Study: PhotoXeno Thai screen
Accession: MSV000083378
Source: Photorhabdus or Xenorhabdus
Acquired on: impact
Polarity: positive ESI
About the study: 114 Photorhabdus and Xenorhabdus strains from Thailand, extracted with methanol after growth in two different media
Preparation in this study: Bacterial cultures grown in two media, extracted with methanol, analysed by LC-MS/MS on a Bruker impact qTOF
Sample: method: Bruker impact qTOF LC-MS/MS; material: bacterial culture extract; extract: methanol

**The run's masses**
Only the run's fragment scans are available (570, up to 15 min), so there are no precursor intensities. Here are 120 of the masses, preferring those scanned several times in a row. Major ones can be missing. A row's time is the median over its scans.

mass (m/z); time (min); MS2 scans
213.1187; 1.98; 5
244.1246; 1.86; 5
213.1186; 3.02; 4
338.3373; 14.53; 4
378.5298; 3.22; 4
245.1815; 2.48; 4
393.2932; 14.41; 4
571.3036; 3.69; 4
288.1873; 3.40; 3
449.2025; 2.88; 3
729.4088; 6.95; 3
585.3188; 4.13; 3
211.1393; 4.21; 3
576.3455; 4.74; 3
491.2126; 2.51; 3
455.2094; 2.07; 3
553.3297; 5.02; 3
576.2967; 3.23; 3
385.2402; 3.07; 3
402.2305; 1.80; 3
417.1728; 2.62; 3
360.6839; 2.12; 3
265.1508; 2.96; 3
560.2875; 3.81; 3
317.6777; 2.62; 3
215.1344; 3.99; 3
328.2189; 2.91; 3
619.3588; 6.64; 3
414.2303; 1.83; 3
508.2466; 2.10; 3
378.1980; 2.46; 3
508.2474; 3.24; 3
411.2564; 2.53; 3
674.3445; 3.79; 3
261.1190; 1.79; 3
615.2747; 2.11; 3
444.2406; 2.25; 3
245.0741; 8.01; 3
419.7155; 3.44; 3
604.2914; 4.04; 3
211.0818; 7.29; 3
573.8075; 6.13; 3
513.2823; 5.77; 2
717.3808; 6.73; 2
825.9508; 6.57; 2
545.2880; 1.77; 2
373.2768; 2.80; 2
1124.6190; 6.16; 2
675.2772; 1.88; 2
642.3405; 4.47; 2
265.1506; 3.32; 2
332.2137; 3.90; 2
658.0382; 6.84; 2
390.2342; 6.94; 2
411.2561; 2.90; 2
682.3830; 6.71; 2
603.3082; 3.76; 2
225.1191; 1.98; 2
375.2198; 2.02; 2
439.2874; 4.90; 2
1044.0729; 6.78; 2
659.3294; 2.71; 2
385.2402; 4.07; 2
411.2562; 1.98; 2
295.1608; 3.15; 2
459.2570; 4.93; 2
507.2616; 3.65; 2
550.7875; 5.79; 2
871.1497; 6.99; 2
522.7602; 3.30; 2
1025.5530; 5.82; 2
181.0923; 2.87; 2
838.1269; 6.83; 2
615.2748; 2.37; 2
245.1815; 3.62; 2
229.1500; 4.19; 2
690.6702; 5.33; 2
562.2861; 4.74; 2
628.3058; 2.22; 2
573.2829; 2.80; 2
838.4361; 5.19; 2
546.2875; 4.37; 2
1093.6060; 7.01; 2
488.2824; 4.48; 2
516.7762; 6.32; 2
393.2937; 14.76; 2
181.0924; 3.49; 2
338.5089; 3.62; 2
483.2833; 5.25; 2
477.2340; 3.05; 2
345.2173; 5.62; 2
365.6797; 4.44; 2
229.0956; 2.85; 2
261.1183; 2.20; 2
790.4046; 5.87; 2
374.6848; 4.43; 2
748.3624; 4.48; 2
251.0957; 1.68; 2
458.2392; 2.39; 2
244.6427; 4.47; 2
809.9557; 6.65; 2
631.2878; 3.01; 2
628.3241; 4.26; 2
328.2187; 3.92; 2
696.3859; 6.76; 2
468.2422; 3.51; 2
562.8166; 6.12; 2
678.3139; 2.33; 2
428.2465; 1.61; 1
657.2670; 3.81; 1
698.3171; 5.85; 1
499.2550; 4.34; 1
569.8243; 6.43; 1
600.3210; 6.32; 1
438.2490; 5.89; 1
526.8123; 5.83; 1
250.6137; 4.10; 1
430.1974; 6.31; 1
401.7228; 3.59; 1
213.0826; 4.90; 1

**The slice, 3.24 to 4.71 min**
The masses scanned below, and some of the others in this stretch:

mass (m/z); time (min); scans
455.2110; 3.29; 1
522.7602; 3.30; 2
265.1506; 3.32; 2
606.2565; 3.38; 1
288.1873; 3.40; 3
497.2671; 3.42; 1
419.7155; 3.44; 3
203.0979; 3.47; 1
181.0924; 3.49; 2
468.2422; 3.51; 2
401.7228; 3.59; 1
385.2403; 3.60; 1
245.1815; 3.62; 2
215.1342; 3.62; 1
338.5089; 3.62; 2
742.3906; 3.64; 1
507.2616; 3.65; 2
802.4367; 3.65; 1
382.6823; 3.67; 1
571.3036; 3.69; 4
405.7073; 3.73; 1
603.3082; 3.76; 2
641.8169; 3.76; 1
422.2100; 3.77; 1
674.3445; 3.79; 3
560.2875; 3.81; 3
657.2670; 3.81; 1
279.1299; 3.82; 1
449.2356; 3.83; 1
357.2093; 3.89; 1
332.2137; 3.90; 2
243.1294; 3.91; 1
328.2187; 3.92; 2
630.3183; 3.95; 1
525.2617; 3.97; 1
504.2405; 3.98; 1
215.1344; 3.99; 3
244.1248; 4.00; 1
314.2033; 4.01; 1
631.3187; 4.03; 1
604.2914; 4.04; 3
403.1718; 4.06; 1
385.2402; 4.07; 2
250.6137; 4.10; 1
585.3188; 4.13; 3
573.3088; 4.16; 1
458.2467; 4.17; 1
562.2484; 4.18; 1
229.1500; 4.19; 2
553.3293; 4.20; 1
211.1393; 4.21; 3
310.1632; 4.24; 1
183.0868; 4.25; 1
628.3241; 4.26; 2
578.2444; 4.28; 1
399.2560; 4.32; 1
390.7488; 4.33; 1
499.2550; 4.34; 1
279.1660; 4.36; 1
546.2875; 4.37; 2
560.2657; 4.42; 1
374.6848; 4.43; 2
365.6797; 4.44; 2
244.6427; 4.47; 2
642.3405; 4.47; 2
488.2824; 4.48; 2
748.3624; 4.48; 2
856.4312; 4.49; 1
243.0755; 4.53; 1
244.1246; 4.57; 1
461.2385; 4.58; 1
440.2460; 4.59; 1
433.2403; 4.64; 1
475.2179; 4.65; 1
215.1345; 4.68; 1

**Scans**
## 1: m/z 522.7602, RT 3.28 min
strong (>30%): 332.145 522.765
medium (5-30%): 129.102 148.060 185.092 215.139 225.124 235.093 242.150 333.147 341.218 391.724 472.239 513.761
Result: Not annotated.

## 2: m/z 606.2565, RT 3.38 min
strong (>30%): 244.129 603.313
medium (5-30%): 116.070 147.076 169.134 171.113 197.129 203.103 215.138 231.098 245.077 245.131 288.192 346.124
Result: Likely formula C24H39N5O13 ([M+H]+, ion C24H40N5O13+). This scan alone may not settle the call. (p = 0.81).
Peak assignments:
  116.070 C5H10NO2+
  147.076 C5H11N2O3+
  169.134 C9H17N2O+
  171.113 C8H15N2O2+
  197.129 C10H17N2O2+
  203.103 C8H15N2O4+
  346.124 C13H20N3O8+

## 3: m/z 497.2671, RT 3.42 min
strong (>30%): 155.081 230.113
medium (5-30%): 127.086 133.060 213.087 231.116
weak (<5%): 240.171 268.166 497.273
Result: Tentatively CCC(C)C(NC(=O)C1CCCN1C(=O)CN)C(=O)N1CCCC1C(=O)NC(CC(N)=O)C(=O)O or a related isomer (C22H36N6O7, [M+H]+). (p = 0.52). Likely class: Polypeptides.
Peak assignments:
  127.086 C6H11N2O+
  133.060 C4H9N2O3+
  155.081 C7H11N2O2+
  497.273 C22H37N6O7+ precursor

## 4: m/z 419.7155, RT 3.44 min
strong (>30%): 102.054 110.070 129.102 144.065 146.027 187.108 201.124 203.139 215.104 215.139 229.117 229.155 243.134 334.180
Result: Small ions: 102.054 C4H8NO2+.

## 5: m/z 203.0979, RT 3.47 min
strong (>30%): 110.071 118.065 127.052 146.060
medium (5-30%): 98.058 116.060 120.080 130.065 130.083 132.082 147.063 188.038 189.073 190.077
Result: Unknown.

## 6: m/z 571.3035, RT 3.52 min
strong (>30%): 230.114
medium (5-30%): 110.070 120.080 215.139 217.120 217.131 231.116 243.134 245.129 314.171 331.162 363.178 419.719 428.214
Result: Tentatively CCC(C)C(NC(=O)C(N)CCC(=O)O)C(=O)NC(C(=O)N1CCCC1C(=O)NC(CC(N)=O)C(=O)O)C(C)C or a related isomer (C25H42N6O9, [M+H]+). (p = 0.51).
Peak assignments:
  110.070 C5H8N3+
  217.131 C13H17N2O+
Ranked candidates for C25H42N6O9 [M+H]+:
  CCC(C)C(NC(=O)C(N)CCC(=O)O)C(=O)NC(C(=O)N1CCCC1C(=O)NC(CC(N)=O)C(=O)O)C(C)C: 0.13
  other: 0.87

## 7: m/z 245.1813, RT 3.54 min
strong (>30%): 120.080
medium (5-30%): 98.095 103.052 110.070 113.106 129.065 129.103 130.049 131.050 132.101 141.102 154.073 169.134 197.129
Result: No annotation.

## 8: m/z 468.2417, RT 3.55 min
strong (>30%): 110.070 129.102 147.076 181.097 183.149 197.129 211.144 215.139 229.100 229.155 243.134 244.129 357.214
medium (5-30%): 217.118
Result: No annotation.

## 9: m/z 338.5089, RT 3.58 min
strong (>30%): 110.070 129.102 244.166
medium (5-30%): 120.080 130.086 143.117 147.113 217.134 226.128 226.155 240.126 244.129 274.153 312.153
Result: No annotation.

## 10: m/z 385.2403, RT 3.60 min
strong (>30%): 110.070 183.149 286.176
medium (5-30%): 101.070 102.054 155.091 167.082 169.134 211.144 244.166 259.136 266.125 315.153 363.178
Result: Likely formula C18H32N4O5 ([M+H]+, ion C18H33N4O5+). This scan alone may not settle the call. (p = 0.82).
Peak assignments:
  101.070 C4H9N2O+
  102.054 C4H8NO2+
  110.070 C5H8N3+
  155.091 C6H11N4O+
  167.082 C8H11N2O2+
  169.134 C9H17N2O+
  211.144 C11H19N2O2+
  259.136 C10H19N4O4+
  286.176 C13H24N3O4+ (C5H9NO lost)

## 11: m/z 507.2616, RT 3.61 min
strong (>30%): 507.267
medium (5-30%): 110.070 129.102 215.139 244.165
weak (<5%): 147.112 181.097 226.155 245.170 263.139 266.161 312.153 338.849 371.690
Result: Not annotated.

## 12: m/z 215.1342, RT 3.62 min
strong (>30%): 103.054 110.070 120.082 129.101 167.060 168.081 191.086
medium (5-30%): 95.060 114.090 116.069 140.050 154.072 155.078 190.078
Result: No annotation.

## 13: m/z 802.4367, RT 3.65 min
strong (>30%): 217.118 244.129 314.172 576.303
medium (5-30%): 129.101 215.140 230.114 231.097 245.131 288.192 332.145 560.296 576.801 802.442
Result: Unassigned.

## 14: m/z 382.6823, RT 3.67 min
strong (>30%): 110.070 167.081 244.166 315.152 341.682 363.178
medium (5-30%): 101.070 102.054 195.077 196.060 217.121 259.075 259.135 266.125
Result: Small ions: 102.054 C4H8NO2+, 101.070 C4H9N2O+.

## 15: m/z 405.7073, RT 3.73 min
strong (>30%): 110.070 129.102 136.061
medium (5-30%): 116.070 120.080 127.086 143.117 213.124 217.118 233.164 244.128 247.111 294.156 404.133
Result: Small ions: 116.070 C5H10NO2+.

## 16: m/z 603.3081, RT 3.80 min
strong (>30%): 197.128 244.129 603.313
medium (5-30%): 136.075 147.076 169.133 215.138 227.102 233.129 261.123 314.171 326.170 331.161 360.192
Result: Likely CC(C)C(N)C(=O)N1CCCC1C(=O)NC(Cc1ccc(O)cc1)C(=O)N1CCCC1C(=O)NC(CCC(N)=O)C(=O)O or a close isomer (C29H42N6O8, [M+H]+). (p = 0.71).
Peak assignments:
  136.075 C8H10NO+
  147.076 C5H11N2O3+
  169.133 C9H17N2O+
  197.128 C10H17N2O2+
  603.313 C29H43N6O8+ precursor

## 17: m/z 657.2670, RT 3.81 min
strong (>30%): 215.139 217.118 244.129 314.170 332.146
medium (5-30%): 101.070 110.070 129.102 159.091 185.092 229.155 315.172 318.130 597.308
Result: Likely formula C27H40N6O13 ([M+H]+, ion C27H41N6O13+). This scan alone may not settle the call. (p = 0.83).
Peak assignments:
  101.070 C4H9N2O+
  110.070 C5H8N3+
  159.091 C10H11N2+
  185.092 C8H13N2O3+
Ranked candidates for C27H40N6O13 [M+H]+:
  CC(C)C(NC(=O)C(CC(=O)O)NC(=O)C1CCC(=O)N1)C(=O)N1CCCC1C(=O)NC(CO)C(=O)NC(CCC(=O)O)C(=O)O (in silico): 0.18
  other: 0.82

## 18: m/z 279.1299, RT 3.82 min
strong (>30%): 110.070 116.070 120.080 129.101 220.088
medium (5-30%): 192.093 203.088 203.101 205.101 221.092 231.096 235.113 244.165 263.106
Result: Small ions: 116.070 C5H10NO2+.

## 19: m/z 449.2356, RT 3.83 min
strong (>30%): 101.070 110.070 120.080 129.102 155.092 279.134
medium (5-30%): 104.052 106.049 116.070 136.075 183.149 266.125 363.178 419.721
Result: Tentative composition C22H33N4O6+. This spectrum alone may not be enough to confirm it. (p = 0.55).
Peak assignments:
  101.070 C4H9N2O+
  106.049 C3H8NO3+
  110.070 C5H8N3+
  116.070 C5H10NO2+
  136.075 C8H10NO+
  155.092 C6H11N4O+

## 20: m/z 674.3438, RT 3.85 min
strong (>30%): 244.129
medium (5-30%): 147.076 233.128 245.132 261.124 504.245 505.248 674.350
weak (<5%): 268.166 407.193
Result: Tentatively CC(N)C(=O)NC(C(=O)N1CCCC1C(=O)NC(Cc1ccc(O)cc1)C(=O)N1CCCC1C(=O)NC(CCC(N)=O)C(=O)O)C(C)C or a related isomer (C32H47N7O9, [M+H]+). (p = 0.52).
Peak assignments:
  147.076 C5H11N2O3+
  674.350 C32H48N7O9+ precursor

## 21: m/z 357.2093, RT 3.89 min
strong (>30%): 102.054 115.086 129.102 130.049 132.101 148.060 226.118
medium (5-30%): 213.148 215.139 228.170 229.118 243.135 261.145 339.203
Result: Likely formula C16H28N4O5 ([M+H]+, ion C16H29N4O5+). This scan alone may not settle the call. (p = 0.85).
Peak assignments:
  102.054 C4H8NO2+
  115.086 C5H11N2O+
  130.049 C5H8NO3+
  132.101 C6H14NO2+
  148.060 C5H10NO4+
  213.148 C12H21O3+
  226.118 C10H16N3O3+
  228.170 C11H22N3O2+
  229.118 C10H17N2O4+
  243.135 C11H19N2O4+
  261.145 C11H21N2O5+ (C5H8N2 lost)
  339.203 C16H27N4O4+ (H2O lost)
Ranked candidates for C16H28N4O5 [M+H]+:
  Pro-Gln-Ile, CCC(C)C(NC(=O)C(CCC(N)=O)NC(=O)C1CCCN1)C(=O)O: 0.14
  other: 0.86

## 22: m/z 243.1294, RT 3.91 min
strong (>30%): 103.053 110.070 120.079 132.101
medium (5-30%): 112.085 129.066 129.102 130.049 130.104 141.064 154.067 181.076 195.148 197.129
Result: Likely formula C11H18N2O4 ([M+H]+, ion C11H19N2O4+). This scan alone may not settle the call. (p = 0.80).
Peak assignments:
  103.053 C8H7+
  129.066 C5H9N2O2+
  130.049 C5H8NO3+
  132.101 C6H14NO2+
  141.064 C6H9N2O2+
  197.129 C10H17N2O2+ (CH2O2 lost)
Ranked candidates for C11H18N2O4 [M+H]+:
  Pyroglutamylleucine, CC(C)CC(NC(=O)C1CCC(=O)N1)C(=O)O: 0.10
  CC(C)CC1NC(=O)C(CCC(=O)O)NC1=O: 0.04
  other: 0.86

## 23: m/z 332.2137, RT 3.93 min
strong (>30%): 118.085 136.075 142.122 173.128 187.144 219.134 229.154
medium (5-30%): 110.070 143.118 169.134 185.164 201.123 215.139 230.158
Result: Tentative composition C15H30N3O5+. Another ion of the same compound would help confirm this. (p = 0.64).
Peak assignments:
  110.070 C5H8N3+
  118.085 C5H12NO2+
  136.075 C8H10NO+
  142.122 C8H16NO+
  143.118 C7H15N2O+
  169.134 C9H17N2O+
  173.128 C8H17N2O2+
  185.164 C10H21N2O+
  187.144 C9H19N2O2+
  201.123 C9H17N2O3+
  219.134 C9H19N2O4+

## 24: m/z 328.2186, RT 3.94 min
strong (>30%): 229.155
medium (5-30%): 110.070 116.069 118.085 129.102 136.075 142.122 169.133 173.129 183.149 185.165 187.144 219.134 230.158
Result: Likely formula C16H29N3O4 ([M+H]+, ion C16H30N3O4+). (p = 0.90).
Peak assignments:
  110.070 C5H8N3+
  116.069 C5H10NO2+
  118.085 C5H12NO2+
  136.075 C8H10NO+
  142.122 C8H16NO+
  169.133 C9H17N2O+
  173.129 C8H17N2O2+
  185.165 C10H21N2O+
  187.144 C9H19N2O2+
  219.134 C9H19N2O4+
Ranked candidates for C16H29N3O4 [M+H]+:
  Diprotin B, CC(C)CC(NC(=O)C1CCCN1C(=O)C(N)C(C)C)C(=O)O: 0.07
  CCC(C)C(NC(=O)C1CCCN1C(=O)C(N)C(C)C)C(=O)O: 0.04
  other: 0.89

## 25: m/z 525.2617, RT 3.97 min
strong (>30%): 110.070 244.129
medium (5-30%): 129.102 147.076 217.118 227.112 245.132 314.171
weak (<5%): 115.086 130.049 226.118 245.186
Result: Likely formula C23H36N6O8 ([M+H]+, ion C23H37N6O8+). (p = 0.81).
Peak assignments:
  110.070 C5H8N3+
  147.076 C5H11N2O3+
Ranked candidates for C23H36N6O8 [M+H]+:
  CC(C)CC(NC(=O)CNC(=O)C1CCC(=O)N1)C(=O)N1CCCC1C(=O)NC(CCC(N)=O)C(=O)O (in silico): 0.06
  CCC(C)C(NC(=O)CNC(=O)C1CCC(=O)N1)C(=O)N1CCCC1C(=O)NC(CCC(N)=O)C(=O)O (in silico): 0.04
  other: 0.90

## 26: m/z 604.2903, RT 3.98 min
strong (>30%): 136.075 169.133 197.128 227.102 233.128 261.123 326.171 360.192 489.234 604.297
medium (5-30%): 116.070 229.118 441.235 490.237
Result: Likely beta-casochemotide-1, CC(C)C(NC(=O)C1CCCN1C(=O)C(N)Cc1ccc(O)cc1)C(=O)NC(CCC(=O)O)C(=O)N1CCCC1C(=O)O or a close isomer (C29H41N5O9, [M+H]+). (p = 0.74). Likely class: Polypeptides.
Peak assignments:
  116.070 C5H10NO2+
  136.075 C8H10NO+
  169.133 C9H17N2O+
  197.128 C10H17N2O2+
  227.102 C10H15N2O4+
  229.118 C10H17N2O4+
  489.234 C24H33N4O7+
  604.297 C29H42N5O9+ precursor

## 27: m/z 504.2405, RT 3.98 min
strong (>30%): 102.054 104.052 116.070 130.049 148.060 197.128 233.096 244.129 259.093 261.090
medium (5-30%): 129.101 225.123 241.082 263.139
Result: Small ions: 116.070 C5H10NO2+, 102.054 C4H8NO2+.

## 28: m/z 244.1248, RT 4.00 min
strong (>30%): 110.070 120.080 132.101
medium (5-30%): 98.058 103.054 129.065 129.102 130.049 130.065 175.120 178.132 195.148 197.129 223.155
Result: No confident match or formula.

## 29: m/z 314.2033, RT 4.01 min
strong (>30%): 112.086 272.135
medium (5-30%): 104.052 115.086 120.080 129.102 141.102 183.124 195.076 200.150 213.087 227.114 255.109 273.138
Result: The ion is C15H28N3O4+. (p = 0.97). Likely class: Carboxylic acids and derivatives. This scan alone may not settle the call.
Peak assignments:
  112.086 C5H10N3+
  115.086 C5H11N2O+
  141.102 C7H13N2O+
  213.087 C9H13N2O4+

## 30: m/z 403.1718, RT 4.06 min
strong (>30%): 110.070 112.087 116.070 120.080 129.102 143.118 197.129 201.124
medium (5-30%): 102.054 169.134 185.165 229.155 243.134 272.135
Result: Small ions: 116.070 C5H10NO2+, 102.054 C4H8NO2+.

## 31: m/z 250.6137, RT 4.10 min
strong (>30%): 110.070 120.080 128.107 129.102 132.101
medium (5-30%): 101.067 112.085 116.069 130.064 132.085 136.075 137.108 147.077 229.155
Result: No annotation.

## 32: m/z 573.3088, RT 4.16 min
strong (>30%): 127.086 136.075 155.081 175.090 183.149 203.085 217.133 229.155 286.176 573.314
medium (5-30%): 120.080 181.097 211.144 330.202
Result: Likely formula C27H40N8O6 ([M+H]+, ion C27H41N8O6+). This scan alone may not settle the call. (p = 0.82).
Peak assignments:
  127.086 C6H11N2O+
  136.075 C8H10NO+
  155.081 C7H11N2O2+
  181.097 C9H13N2O2+
  203.085 C16H11+
  211.144 C11H19N2O2+
  217.133 C13H17N2O+
  573.314 C27H41N8O6+ precursor

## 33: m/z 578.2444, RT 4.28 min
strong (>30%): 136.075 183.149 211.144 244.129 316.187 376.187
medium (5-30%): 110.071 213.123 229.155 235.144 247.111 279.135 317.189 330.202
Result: No confident match or formula.

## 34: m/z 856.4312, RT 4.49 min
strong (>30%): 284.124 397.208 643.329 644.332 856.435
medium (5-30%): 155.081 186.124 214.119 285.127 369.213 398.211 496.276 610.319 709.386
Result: Likely formula C37H61N9O14 ([M+H]+, ion C37H62N9O14+). (p = 0.85).
Peak assignments:
  155.081 C7H11N2O2+
  186.124 C8H16N3O2+
  214.119 C9H16N3O3+
  856.435 C37H62N9O14+ precursor
Ranked candidates for C37H61N9O14 [M+H]+:
  CCC(C)C(NC(=O)C(CCC(=O)O)NC(=O)CNC(=O)C1CCCN1C(=O)C(NC(=O)C(N)CC(N)=O)C(C)C)C(=O)NC(C(=O)NC(CCC(=O)O)C(=O)O)C(C)C (in silico): 0.07
  CC(C)CC(NC(=O)C(CCC(=O)O)NC(=O)CNC(=O)C1CCCN1C(=O)C(NC(=O)C(N)CC(N)=O)C(C)C)C(=O)NC(C(=O)NC(CCC(=O)O)C(=O)O)C(C)C (in silico): 0.04
  other: 0.89

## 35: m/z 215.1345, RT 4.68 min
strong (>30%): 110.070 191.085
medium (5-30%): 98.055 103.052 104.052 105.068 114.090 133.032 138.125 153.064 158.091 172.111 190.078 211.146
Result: Unknown.

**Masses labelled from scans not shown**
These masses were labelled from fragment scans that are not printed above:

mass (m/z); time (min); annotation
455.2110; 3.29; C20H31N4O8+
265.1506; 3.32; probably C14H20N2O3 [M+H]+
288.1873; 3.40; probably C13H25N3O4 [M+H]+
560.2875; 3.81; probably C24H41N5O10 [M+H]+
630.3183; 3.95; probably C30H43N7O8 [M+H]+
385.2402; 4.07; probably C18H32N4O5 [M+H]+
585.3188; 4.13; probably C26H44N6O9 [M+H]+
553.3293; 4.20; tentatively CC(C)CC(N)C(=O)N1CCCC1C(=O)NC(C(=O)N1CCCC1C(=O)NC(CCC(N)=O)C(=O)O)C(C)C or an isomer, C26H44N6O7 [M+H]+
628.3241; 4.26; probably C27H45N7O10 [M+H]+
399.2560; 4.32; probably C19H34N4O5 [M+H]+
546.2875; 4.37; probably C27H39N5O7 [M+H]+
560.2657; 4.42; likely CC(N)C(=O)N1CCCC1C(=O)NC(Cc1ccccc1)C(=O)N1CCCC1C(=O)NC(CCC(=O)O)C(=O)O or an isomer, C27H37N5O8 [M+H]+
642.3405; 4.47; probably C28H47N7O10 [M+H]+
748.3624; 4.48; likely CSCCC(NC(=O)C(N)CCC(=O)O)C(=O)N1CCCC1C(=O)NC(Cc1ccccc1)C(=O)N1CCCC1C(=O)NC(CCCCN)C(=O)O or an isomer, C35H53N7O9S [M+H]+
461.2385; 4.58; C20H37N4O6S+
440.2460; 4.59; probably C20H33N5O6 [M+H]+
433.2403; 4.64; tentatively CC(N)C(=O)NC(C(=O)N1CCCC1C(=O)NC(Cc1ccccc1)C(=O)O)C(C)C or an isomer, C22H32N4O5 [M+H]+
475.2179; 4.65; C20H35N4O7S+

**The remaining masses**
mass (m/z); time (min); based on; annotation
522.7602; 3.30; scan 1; no label
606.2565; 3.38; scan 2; probably C24H39N5O13 [M+H]+
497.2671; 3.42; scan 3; tentatively CCC(C)C(NC(=O)C1CCCN1C(=O)CN)C(=O)N1CCCC1C(=O)NC(CC(N)=O)C(=O)O or an isomer, C22H36N6O7 [M+H]+
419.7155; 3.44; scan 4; no label
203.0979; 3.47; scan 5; no label
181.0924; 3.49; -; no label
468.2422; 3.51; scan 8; no label
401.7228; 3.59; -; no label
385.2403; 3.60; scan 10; probably C18H32N4O5 [M+H]+
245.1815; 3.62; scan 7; no label
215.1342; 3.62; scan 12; no label
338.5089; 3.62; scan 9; no label
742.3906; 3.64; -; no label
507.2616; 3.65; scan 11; no label
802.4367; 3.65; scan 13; no label
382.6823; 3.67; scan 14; no label
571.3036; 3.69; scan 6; tentatively CCC(C)C(NC(=O)C(N)CCC(=O)O)C(=O)NC(C(=O)N1CCCC1C(=O)NC(CC(N)=O)C(=O)O)C(C)C or an isomer, C25H42N6O9 [M+H]+
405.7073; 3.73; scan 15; no label
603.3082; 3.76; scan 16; likely CC(C)C(N)C(=O)N1CCCC1C(=O)NC(Cc1ccc(O)cc1)C(=O)N1CCCC1C(=O)NC(CCC(N)=O)C(=O)O or an isomer, C29H42N6O8 [M+H]+
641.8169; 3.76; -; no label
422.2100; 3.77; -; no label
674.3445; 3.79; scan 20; tentatively CC(N)C(=O)NC(C(=O)N1CCCC1C(=O)NC(Cc1ccc(O)cc1)C(=O)N1CCCC1C(=O)NC(CCC(N)=O)C(=O)O)C(C)C or an isomer, C32H47N7O9 [M+H]+
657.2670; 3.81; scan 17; probably C27H40N6O13 [M+H]+
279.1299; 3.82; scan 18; no label
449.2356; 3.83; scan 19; tentatively C22H33N4O6+
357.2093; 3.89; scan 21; probably C16H28N4O5 [M+H]+
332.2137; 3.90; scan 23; tentatively C15H30N3O5+
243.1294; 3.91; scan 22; probably C11H18N2O4 [M+H]+
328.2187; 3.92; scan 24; probably C16H29N3O4 [M+H]+
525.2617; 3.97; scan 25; probably C23H36N6O8 [M+H]+
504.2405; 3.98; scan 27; no label
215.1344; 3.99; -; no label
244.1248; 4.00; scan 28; no label
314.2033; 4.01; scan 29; probably C15H28N3O4+
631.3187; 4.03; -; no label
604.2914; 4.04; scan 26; likely beta-casochemotide-1 or an isomer, C29H41N5O9 [M+H]+
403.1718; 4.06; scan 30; no label
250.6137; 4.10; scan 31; no label
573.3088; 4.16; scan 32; probably C27H40N8O6 [M+H]+
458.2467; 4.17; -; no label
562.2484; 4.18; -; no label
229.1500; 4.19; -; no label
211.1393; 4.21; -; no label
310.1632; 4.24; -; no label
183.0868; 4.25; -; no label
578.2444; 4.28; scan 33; no label
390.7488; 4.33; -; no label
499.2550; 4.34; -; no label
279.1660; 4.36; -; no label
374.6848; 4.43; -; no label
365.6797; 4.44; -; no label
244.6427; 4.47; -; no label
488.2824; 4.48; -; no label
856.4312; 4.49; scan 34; probably C37H61N9O14 [M+H]+
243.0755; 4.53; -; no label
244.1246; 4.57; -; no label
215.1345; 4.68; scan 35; no label